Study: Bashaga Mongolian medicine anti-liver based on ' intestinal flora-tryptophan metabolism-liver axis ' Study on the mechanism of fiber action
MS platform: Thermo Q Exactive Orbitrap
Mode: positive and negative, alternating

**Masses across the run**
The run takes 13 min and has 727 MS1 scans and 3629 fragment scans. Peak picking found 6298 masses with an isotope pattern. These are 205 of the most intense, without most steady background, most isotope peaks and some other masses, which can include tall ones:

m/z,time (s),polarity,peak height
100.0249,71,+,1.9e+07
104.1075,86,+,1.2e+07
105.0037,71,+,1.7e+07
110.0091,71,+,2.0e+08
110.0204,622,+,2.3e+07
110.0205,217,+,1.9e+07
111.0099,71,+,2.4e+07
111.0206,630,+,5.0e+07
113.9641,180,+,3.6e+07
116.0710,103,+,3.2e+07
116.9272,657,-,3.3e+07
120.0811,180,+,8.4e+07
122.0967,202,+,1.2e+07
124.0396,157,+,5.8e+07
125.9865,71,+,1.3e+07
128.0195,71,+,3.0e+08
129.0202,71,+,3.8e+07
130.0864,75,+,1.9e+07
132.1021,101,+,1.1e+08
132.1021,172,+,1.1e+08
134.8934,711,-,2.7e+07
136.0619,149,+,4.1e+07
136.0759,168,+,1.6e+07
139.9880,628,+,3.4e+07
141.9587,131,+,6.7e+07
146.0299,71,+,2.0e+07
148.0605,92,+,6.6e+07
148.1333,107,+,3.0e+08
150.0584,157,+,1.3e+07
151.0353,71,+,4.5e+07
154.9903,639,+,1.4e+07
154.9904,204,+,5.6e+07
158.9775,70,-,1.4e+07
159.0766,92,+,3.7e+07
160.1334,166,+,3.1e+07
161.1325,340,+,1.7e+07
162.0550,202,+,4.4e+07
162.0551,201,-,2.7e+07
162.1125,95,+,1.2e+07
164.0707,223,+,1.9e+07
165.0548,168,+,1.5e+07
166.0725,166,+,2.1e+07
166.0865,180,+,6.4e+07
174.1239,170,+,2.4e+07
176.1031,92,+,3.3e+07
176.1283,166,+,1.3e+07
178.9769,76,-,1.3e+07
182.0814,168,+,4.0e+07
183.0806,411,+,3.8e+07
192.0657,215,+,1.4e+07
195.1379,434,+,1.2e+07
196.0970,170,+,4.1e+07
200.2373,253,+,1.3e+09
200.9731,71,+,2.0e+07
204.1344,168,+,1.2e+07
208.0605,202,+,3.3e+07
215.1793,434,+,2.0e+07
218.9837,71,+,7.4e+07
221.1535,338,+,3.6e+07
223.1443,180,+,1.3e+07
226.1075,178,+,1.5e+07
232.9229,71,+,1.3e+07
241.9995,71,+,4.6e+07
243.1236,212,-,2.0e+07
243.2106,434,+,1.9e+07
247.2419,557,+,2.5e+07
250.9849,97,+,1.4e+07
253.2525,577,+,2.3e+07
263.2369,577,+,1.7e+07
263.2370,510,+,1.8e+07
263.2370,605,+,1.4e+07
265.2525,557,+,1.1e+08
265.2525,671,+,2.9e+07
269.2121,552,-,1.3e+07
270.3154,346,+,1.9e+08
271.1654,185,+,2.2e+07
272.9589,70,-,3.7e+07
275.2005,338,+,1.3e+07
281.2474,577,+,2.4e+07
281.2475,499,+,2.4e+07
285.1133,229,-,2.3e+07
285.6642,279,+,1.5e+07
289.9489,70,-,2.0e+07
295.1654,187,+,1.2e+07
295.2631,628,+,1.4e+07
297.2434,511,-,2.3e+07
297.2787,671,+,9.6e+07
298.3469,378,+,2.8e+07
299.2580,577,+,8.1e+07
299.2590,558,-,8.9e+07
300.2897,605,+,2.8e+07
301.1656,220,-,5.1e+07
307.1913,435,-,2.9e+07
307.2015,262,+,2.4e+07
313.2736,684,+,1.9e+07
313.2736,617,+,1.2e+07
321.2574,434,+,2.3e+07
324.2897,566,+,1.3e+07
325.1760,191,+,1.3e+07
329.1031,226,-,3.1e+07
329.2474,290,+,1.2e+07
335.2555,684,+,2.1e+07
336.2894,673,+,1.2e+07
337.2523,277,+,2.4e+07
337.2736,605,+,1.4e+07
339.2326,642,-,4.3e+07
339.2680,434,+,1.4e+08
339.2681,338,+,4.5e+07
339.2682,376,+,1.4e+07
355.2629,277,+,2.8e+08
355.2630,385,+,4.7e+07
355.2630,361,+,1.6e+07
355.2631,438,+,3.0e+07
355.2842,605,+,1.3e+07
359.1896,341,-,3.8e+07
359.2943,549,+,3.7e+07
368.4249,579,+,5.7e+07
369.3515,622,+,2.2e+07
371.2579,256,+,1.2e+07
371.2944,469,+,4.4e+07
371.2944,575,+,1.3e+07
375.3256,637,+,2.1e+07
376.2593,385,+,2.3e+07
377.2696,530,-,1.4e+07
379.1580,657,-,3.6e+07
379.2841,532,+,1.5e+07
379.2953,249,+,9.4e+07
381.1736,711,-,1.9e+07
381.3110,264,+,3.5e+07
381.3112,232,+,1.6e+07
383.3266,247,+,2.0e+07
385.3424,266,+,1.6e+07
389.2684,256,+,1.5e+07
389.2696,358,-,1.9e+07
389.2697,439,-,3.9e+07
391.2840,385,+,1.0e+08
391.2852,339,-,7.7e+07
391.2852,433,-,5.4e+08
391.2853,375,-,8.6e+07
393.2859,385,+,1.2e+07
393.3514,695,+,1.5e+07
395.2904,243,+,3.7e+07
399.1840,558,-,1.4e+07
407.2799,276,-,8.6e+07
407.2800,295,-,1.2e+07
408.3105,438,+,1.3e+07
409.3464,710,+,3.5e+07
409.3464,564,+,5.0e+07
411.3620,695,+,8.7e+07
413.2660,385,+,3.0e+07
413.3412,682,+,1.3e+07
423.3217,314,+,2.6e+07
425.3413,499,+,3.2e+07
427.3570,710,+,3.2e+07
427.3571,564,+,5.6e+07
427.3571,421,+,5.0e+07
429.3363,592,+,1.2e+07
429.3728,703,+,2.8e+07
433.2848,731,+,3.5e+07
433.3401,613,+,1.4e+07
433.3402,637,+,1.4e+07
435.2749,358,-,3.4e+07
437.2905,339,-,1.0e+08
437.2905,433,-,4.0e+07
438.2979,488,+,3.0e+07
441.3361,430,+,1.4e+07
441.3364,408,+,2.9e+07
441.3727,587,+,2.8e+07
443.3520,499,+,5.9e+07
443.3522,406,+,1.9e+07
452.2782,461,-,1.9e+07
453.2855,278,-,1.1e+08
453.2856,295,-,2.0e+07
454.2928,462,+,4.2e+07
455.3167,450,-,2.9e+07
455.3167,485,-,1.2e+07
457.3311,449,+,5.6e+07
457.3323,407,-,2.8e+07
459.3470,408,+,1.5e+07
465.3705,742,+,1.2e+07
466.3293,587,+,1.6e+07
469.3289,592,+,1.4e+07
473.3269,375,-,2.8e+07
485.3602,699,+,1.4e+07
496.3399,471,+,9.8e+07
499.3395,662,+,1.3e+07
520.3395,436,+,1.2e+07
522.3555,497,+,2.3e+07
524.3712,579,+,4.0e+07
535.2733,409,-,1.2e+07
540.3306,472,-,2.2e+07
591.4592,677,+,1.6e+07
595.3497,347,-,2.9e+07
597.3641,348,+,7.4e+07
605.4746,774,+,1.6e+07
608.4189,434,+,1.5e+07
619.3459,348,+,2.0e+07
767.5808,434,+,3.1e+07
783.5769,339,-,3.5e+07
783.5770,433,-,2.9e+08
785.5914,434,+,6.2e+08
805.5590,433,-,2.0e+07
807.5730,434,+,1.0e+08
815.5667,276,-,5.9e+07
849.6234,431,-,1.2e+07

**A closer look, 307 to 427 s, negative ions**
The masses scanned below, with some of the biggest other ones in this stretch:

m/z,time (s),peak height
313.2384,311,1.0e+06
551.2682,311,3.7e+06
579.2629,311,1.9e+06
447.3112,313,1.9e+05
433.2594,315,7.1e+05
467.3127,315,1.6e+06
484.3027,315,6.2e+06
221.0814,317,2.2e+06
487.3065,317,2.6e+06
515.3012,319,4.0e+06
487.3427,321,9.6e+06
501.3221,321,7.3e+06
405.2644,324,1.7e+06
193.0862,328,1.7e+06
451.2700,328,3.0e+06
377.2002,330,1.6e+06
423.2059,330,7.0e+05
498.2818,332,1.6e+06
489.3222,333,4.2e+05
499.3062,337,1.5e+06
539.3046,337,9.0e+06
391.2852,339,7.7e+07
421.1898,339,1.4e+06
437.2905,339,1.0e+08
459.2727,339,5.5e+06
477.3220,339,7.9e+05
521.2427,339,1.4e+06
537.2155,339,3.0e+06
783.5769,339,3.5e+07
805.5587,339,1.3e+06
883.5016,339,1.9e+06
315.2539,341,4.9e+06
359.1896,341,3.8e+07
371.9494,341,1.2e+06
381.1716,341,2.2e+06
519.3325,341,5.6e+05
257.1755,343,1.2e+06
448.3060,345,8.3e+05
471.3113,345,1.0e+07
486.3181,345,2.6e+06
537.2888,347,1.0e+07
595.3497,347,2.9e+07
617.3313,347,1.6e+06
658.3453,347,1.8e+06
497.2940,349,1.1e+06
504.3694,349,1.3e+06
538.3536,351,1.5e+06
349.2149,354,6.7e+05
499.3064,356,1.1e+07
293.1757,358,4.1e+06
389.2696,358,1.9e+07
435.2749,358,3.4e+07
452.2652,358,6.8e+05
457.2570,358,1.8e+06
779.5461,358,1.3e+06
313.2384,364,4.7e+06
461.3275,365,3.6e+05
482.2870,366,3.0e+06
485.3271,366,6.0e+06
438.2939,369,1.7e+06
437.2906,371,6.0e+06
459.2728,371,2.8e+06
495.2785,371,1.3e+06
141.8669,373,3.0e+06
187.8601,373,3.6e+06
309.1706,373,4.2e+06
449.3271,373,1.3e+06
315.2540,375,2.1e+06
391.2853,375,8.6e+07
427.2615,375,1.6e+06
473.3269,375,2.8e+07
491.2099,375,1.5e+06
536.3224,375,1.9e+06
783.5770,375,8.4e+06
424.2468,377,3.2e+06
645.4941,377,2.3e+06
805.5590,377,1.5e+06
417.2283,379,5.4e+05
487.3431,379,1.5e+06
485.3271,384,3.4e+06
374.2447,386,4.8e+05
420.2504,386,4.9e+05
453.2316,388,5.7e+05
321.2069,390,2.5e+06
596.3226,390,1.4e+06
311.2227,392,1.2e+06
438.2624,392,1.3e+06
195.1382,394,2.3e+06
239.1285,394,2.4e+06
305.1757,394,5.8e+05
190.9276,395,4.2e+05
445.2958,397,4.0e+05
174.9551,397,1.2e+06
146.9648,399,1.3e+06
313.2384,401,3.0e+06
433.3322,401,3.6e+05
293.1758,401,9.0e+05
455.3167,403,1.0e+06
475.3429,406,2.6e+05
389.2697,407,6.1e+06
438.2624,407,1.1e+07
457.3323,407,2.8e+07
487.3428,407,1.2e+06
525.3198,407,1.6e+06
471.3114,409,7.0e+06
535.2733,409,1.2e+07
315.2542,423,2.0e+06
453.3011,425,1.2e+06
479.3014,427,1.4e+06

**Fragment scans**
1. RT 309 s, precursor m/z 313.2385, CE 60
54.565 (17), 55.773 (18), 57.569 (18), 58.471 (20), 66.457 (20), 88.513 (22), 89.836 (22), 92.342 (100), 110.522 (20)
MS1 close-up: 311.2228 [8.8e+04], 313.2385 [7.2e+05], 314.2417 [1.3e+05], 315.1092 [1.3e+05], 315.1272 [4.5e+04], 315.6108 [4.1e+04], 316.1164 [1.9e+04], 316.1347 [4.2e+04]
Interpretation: Tentative composition C18H33O4-. A better scan would help confirm this. Much of the strong signal is not assigned to this ion.

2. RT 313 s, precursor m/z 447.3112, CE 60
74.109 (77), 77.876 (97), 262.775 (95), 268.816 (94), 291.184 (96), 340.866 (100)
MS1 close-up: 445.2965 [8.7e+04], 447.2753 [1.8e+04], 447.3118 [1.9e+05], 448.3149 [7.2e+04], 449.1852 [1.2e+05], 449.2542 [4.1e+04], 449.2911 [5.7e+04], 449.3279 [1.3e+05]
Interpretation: Tentative composition C27H43O5-. Another ion of the same compound would help confirm this. Much of the strong signal is not assigned to this ion.

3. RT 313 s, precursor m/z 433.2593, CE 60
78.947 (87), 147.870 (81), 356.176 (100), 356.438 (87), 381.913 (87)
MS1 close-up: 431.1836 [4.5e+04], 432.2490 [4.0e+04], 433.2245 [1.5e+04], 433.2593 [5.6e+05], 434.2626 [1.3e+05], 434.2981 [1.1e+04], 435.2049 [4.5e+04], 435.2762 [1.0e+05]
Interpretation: Tentative composition C25H37O6-. Much of the strong signal is not assigned to this ion.

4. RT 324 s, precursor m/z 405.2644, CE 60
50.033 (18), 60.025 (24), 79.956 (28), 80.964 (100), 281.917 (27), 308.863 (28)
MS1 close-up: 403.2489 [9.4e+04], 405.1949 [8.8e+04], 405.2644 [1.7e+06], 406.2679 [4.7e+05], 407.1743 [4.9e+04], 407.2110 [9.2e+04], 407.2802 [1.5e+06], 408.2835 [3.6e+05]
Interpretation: Tentative composition C24H37O5-. Much of the strong signal is not assigned to this ion.

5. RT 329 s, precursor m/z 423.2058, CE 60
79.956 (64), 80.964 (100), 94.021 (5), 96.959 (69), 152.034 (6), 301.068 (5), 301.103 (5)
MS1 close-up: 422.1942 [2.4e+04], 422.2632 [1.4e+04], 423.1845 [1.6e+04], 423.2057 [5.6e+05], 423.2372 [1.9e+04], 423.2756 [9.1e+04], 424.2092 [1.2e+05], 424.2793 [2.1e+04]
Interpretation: Tentative composition C19H35O8S-. Another ion of the same compound would help confirm this.

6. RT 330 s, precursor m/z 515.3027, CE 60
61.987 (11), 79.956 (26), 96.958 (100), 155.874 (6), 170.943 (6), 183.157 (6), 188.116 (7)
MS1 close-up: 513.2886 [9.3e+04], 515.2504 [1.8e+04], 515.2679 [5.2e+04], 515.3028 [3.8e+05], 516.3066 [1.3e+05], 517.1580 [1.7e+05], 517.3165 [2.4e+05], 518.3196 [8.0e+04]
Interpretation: Tentative composition C30H43O7-. A better scan would help confirm this. Much of the strong signal is not assigned to this ion.

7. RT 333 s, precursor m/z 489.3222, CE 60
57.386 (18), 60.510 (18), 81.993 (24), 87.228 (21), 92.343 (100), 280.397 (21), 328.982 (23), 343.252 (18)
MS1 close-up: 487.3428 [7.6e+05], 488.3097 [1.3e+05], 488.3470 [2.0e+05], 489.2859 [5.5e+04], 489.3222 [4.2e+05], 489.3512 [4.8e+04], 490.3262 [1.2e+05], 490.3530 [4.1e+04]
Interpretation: Tentative composition C29H45O6-. Much of the strong signal is not assigned to this ion.

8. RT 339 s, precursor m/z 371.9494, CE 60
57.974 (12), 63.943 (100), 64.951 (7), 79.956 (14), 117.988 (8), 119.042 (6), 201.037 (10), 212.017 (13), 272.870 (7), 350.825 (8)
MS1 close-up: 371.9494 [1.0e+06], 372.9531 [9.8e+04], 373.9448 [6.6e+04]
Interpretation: Reads as inorganic or metal-containing ion.

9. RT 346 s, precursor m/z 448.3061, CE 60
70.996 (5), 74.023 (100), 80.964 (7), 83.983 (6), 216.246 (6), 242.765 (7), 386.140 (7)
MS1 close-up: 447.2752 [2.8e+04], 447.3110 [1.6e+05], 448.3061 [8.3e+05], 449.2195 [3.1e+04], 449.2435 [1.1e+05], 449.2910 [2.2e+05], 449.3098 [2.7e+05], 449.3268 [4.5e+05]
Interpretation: Tentative composition C26H42NO5-. A better scan would help confirm this.

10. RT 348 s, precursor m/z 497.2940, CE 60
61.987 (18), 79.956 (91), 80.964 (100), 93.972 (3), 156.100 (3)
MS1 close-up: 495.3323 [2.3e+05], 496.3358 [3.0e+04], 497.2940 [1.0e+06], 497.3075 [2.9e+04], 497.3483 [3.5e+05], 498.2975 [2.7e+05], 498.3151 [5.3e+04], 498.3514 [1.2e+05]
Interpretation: Tentative composition C27H45O6S-. Another ion of the same compound would help confirm this.

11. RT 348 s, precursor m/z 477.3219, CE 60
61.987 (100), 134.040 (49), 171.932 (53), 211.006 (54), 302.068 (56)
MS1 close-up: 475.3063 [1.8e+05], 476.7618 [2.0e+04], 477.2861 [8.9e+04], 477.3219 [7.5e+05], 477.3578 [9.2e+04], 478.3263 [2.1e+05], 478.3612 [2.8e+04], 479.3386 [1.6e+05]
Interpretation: Tentative composition C28H45O6-. Much of the strong signal is not assigned to this ion.

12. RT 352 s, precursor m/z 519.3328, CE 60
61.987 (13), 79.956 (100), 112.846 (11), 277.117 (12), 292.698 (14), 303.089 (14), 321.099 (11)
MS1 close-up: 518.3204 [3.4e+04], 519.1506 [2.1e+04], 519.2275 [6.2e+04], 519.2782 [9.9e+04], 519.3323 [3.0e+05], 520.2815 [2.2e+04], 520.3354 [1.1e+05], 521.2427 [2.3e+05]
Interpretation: Tentative composition C30H47O7-. Another ion of the same compound would help confirm this. Much of the strong signal is not assigned to this ion.

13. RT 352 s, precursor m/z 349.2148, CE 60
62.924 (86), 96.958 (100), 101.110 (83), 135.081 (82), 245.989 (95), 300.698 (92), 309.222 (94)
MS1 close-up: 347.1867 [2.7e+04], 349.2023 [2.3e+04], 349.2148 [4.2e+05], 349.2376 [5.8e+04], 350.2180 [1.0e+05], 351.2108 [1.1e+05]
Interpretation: Tentative composition C18H34ClO4-. Another ion of the same compound would help confirm this. Much of the strong signal is not assigned to this ion.

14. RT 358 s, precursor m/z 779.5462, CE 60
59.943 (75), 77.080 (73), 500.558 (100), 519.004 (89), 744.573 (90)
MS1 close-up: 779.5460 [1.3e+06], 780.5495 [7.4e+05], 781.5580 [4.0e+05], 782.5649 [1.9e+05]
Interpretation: Composition C48H75O8-; not identified further. Another ion of the same compound would help confirm this. Much of the strong signal is not assigned to this ion.

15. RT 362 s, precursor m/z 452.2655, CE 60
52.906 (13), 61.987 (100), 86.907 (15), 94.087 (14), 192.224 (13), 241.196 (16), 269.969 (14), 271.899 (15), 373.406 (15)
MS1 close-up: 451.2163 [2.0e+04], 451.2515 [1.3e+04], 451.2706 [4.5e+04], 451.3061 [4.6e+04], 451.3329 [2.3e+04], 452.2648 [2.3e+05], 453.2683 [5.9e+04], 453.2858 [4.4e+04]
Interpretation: Tentative composition C24H38NO7-. A better scan would help confirm this. Much of the strong signal is not assigned to this ion.

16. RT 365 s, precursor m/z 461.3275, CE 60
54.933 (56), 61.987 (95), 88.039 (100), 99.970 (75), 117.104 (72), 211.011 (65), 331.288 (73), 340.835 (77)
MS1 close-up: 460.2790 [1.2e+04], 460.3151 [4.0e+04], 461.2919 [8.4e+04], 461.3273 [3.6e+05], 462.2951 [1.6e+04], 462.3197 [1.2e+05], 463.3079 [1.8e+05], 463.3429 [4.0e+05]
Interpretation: Tentative composition C28H45O5-. Much of the strong signal is not assigned to this ion.

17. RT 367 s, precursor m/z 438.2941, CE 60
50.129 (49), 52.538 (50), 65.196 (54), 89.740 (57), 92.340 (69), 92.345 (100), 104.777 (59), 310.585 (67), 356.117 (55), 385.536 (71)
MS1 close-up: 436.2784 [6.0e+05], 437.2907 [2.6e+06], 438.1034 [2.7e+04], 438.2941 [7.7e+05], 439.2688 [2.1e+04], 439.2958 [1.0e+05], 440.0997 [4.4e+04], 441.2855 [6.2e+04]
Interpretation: Tentative composition C25H41O6-. The selected precursor is its M+1 isotope peak.

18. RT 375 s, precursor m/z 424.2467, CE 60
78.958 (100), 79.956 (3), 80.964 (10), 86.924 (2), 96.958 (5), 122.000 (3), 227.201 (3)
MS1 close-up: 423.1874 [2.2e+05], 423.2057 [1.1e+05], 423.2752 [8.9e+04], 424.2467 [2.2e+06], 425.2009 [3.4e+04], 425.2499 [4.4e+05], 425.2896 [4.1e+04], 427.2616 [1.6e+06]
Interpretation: Composition C19H39NO7P-; not identified further. A better scan would help confirm this.

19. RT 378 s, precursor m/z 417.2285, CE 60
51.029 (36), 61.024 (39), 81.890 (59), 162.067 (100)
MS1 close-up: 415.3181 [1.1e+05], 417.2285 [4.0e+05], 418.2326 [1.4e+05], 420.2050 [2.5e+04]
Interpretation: Tentative composition C24H33O6-.

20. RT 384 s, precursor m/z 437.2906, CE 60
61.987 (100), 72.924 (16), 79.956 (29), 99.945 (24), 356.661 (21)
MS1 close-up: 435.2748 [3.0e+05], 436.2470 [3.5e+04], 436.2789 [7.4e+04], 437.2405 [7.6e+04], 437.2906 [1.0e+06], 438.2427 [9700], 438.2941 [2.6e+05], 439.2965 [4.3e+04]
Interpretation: Tentative composition C25H41O6-. Much of the strong signal is not assigned to this ion.

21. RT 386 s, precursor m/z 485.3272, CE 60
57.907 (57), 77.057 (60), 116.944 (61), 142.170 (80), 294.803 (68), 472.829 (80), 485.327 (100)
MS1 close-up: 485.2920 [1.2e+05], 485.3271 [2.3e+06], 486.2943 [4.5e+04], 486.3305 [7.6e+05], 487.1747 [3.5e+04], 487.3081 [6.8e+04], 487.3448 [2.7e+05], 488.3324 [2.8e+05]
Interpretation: Tentative composition C30H45O5-. A better scan would help confirm this. Much of the strong signal is not assigned to this ion.

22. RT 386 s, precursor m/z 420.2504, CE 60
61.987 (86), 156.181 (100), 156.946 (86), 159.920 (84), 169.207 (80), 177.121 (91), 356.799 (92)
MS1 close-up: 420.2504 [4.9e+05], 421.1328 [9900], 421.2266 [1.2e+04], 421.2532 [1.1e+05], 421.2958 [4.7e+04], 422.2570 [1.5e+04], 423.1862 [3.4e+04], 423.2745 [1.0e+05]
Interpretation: Tentative composition C22H34N3O5-. A better scan would help confirm this. Much of the strong signal is not assigned to this ion.

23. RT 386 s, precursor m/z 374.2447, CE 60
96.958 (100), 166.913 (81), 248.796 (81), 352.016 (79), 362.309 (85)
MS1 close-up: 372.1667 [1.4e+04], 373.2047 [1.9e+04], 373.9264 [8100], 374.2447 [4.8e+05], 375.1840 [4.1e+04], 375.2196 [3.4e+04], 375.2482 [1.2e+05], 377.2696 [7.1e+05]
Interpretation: Tentative composition C21H32N3O3-. Another ion of the same compound would help confirm this. Much of the strong signal is not assigned to this ion.

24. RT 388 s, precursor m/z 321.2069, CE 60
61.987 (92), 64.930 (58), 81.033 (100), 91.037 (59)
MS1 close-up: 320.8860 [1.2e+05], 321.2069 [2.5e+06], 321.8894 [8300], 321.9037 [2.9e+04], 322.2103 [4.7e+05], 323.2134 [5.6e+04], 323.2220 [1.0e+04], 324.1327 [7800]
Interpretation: Tentative composition C19H29O4-. Much of the strong signal is not assigned to this ion.

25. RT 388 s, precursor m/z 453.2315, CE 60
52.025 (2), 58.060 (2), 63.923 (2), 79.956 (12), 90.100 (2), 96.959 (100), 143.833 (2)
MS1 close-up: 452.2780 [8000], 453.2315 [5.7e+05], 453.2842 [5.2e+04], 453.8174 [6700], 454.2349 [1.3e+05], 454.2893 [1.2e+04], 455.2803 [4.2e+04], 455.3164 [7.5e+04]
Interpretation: Tentative composition C24H37O6S-. A better scan would help confirm this.

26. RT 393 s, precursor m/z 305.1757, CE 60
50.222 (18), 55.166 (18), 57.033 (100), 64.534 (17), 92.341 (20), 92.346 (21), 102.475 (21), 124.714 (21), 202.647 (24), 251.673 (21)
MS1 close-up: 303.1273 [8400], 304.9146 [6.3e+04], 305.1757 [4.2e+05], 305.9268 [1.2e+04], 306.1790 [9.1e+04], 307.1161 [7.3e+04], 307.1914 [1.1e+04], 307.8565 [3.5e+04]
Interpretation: C18H25O4-; most likely C18H26O4 as [M-H]-. No structure assigned. Much of the strong signal is not assigned to this ion.

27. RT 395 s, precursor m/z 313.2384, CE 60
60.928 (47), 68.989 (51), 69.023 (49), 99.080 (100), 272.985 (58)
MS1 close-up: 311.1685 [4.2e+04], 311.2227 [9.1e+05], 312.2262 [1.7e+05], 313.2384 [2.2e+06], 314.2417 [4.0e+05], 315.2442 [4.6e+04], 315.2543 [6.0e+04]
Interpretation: Composition C18H33O4-; not identified further. Much of the strong signal is not assigned to this ion.

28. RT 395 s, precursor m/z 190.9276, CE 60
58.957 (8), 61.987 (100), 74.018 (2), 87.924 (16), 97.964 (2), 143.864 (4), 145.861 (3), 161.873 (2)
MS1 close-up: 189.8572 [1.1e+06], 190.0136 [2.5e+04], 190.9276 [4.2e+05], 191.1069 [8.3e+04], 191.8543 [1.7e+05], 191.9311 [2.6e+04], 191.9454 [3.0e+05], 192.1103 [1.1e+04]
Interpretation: Reads as inorganic or metal-containing ion.

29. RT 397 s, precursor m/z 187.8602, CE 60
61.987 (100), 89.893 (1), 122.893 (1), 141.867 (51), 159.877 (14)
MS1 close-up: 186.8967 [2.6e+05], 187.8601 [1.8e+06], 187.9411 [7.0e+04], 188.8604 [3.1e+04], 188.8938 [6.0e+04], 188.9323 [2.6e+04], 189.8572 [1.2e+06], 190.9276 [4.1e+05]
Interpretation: Reads as inorganic or metal-containing ion.

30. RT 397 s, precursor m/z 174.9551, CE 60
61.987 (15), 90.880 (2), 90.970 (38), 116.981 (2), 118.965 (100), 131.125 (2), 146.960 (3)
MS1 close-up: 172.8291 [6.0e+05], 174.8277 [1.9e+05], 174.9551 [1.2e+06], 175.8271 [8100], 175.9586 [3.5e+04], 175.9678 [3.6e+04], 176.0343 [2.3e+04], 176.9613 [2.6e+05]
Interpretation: Reads as inorganic or metal-containing ion. A better scan would help confirm this.

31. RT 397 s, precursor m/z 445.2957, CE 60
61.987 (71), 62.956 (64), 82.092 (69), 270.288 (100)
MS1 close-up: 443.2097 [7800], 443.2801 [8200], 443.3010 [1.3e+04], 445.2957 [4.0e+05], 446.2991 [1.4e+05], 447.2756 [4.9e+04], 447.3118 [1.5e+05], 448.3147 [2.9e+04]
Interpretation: Tentative composition C27H41O5-. Much of the strong signal is not assigned to this ion.

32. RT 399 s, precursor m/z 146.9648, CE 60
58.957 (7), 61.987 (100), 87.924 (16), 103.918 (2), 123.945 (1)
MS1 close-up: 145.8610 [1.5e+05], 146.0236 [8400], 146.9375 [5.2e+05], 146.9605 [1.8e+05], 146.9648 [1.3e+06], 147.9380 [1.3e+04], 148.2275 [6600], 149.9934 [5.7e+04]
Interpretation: Reads as inorganic or metal-containing ion. A better scan would help confirm this.

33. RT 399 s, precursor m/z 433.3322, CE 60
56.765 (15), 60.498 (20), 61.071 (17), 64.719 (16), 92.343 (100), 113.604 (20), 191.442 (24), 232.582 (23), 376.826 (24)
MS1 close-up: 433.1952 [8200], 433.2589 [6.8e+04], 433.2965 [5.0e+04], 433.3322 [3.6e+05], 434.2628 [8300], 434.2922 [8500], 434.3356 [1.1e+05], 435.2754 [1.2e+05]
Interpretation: Tentative composition C27H45O4-. A better scan would help confirm this. Much of the strong signal is not assigned to this ion.

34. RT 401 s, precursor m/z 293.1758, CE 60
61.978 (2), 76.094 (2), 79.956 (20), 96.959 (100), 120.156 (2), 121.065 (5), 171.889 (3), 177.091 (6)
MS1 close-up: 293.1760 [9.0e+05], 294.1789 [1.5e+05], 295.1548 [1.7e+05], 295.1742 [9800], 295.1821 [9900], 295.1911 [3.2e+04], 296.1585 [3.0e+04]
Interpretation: Tentative composition C17H25O4-. Much of the strong signal is not assigned to this ion.

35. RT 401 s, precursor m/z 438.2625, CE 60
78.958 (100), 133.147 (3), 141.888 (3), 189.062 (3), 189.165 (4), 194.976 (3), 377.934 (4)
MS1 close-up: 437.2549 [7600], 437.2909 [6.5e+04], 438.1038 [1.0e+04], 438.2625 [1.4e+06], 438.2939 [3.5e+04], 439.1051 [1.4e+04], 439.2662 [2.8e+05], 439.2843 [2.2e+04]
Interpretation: Composition C20H41NO7P-; not identified further.

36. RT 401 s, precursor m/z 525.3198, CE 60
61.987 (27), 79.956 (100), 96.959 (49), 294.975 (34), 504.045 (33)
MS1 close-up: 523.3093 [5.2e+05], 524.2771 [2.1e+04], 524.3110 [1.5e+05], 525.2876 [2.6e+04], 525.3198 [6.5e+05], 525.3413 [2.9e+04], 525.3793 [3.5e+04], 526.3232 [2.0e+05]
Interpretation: Tentative composition C30H46NaO6-. Another ion of the same compound would help confirm this. Much of the strong signal is not assigned to this ion.

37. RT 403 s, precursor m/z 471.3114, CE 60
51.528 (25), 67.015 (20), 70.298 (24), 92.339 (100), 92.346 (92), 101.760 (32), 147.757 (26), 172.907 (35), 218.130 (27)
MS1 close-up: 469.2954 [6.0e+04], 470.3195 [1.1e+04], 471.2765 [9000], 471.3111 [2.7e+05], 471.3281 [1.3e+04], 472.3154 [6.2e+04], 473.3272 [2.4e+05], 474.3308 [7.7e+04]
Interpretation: Tentative composition C29H43O5-. A better scan would help confirm this. Much of the strong signal is not assigned to this ion.

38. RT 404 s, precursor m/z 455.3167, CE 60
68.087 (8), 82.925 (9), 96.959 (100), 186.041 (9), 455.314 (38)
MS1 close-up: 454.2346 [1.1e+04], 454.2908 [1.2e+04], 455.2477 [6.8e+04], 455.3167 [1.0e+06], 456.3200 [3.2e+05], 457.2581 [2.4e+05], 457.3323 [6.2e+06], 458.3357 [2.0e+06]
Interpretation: Tentative composition C29H43O4-. Much of the strong signal is not assigned to this ion.

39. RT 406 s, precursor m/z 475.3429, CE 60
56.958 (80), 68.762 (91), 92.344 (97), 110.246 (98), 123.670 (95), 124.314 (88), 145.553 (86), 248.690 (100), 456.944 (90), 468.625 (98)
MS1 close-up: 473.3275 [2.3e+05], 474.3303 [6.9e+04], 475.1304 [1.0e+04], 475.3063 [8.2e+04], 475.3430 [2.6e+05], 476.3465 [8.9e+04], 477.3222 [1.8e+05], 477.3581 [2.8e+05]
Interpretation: Tentative composition C29H47O5-. Another ion of the same compound would help confirm this. Much of the strong signal is not assigned to this ion.

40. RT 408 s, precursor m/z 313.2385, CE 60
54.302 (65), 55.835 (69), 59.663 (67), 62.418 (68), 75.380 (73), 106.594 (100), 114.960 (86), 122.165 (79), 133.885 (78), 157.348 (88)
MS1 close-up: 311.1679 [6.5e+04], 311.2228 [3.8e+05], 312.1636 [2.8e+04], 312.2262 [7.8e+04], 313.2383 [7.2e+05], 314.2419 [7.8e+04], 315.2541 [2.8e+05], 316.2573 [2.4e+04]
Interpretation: Composition C18H33O4-; not identified further. Much of the strong signal is not assigned to this ion.

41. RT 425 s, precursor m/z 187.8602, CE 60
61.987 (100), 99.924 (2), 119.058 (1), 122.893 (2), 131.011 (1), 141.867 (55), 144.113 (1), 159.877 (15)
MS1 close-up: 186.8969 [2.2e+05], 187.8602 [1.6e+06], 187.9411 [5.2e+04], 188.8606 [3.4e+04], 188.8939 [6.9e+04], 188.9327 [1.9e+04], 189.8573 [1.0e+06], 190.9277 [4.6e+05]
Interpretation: Reads as inorganic or metal-containing ion.

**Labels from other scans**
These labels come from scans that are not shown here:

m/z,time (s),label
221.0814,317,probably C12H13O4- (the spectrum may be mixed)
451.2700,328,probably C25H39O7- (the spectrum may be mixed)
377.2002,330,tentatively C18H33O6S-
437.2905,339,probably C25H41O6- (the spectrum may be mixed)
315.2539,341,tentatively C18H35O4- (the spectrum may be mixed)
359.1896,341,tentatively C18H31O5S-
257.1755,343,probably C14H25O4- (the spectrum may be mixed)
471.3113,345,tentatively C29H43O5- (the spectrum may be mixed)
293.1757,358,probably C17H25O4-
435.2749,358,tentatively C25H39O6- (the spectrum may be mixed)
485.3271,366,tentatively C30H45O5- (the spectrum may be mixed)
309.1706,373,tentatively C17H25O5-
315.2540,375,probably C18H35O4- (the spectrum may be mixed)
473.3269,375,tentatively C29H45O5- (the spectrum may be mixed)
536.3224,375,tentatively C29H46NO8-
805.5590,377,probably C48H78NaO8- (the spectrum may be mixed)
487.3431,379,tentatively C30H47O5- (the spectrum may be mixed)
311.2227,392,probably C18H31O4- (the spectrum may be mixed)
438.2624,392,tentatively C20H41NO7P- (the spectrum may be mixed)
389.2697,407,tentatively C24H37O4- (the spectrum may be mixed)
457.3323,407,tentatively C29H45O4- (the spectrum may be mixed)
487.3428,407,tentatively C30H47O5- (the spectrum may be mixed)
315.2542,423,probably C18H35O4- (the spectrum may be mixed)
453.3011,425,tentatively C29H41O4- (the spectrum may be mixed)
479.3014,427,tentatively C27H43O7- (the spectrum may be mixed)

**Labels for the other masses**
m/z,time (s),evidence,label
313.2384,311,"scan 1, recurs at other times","tentatively C18H33O4- (the spectrum may be mixed) (perhaps background, or a peak's tail)"
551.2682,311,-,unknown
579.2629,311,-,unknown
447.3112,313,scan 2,tentatively C27H43O5- (the spectrum may be mixed)
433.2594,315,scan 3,tentatively C25H37O6- (the spectrum may be mixed)
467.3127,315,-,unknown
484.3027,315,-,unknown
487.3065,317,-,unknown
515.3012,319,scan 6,tentatively C30H43O7- (the spectrum may be mixed)
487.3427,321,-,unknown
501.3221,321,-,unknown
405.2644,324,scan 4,tentatively C24H37O5- (the spectrum may be mixed)
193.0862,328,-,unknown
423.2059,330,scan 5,tentatively C19H35O8S-
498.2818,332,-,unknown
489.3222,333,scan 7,tentatively C29H45O6- (the spectrum may be mixed)
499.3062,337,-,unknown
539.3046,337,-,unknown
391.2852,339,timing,probably [M-H]- of the molecule that gives 437.2905 (C24H40O4)
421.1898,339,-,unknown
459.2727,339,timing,probably [M-H+HCOONa]- of the molecule that gives 437.2905 (C24H40O4)
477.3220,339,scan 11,tentatively C28H45O6- (the spectrum may be mixed)
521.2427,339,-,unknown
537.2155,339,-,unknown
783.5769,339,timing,probably [2M-H]- of the molecule that gives 437.2905 (C24H40O4)
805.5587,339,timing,probably [2M+Na-2H]- of the molecule that gives 437.2905 (C24H40O4)
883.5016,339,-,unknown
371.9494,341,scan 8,probably an inorganic or metal-containing ion
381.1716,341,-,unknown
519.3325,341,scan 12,tentatively C30H47O7- (the spectrum may be mixed)
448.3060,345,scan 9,tentatively C26H42NO5-
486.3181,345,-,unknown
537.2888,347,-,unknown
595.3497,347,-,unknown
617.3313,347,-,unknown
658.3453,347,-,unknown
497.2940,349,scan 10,tentatively C27H45O6S-
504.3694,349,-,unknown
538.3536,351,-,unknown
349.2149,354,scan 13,tentatively C18H34ClO4- (the spectrum may be mixed)
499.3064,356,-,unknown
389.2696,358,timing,probably [M-H]- of the molecule that gives 435.2749 (tentatively C24H38O4)
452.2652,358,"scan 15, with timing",probably [M+NO3]- of the molecule that gives 435.2749 (tentatively C24H38O4)
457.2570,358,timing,probably [M-H+HCOONa]- of the molecule that gives 435.2749 (tentatively C24H38O4)
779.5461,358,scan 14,probably C48H75O8- (the spectrum may be mixed)
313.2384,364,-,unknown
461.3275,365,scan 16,tentatively C28H45O5- (the spectrum may be mixed)
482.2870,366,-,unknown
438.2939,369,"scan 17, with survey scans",probably an isotope peak of 437.2906
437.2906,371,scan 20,"tentatively C25H41O6- (the spectrum may be mixed), which with 391.2853, 427.2615, 459.2728 and 783.5770 fits [M+HCOO]- of C24H40O4"
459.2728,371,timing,probably [M-H+HCOONa]- of the molecule that gives 437.2906 (tentatively C24H40O4)
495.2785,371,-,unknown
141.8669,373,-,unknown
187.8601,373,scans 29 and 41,probably an inorganic or metal-containing ion
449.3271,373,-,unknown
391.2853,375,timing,probably [M-H]- of the molecule that gives 437.2906 (tentatively C24H40O4)
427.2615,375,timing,probably [M+Cl]- of the molecule that gives 437.2906 (tentatively C24H40O4)
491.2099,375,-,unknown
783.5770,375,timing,probably [2M-H]- of the molecule that gives 437.2906 (tentatively C24H40O4)
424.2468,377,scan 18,probably C19H39NO7P-
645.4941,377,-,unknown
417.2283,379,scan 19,tentatively C24H33O6-
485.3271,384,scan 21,tentatively C30H45O5- (the spectrum may be mixed)
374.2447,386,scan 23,tentatively C21H32N3O3- (the spectrum may be mixed)
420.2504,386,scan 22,tentatively C22H34N3O5- (the spectrum may be mixed)
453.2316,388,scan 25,tentatively C24H37O6S-
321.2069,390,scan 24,tentatively C19H29O4- (the spectrum may be mixed)
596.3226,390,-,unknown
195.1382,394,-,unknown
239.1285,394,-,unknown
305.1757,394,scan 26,probably C18H26O4 [M-H]- (the spectrum may be mixed)
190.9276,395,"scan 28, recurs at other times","probably an inorganic or metal-containing ion (perhaps background, or a peak's tail)"
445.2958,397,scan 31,tentatively C27H41O5- (the spectrum may be mixed)
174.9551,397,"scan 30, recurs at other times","probably an inorganic or metal-containing ion (perhaps background, or a peak's tail)"
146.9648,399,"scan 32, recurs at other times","probably an inorganic or metal-containing ion (perhaps background, or a peak's tail)"
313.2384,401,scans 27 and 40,probably C18H33O4- (the spectrum may be mixed)
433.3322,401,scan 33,tentatively C27H45O4- (the spectrum may be mixed)
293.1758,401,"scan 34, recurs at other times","tentatively C17H25O4- (the spectrum may be mixed) (perhaps background, or a peak's tail)"
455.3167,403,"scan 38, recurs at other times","tentatively C29H43O4- (the spectrum may be mixed) (perhaps background, or a peak's tail)"
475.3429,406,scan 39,tentatively C29H47O5- (the spectrum may be mixed)
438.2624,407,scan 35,probably C20H41NO7P-
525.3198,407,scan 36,tentatively C30H46NaO6- (the spectrum may be mixed)
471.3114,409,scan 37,tentatively C29H43O5- (the spectrum may be mixed)
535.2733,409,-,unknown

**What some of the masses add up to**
- At 339 s, 5 masses probably come from one molecule, C24H40O4: 437.2905 [M+HCOO]-, 391.2852 [M-H]-, 459.2727 [M-H+HCOONa]-, 783.5769 [2M-H]- and 805.5587 [2M+Na-2H]-.
- At 358 s, 4 masses probably come from one molecule, C24H38O4: 435.2749 [M+HCOO]-, 389.2696 [M-H]-, 452.2652 [M+NO3]- and 457.2570 [M-H+HCOONa]-.
- At 371 s, 5 masses probably come from one molecule, C24H40O4: 437.2906 [M+HCOO]-, 391.2853 [M-H]-, 427.2615 [M+Cl]-, 459.2728 [M-H+HCOONa]- and 783.5770 [2M-H]-.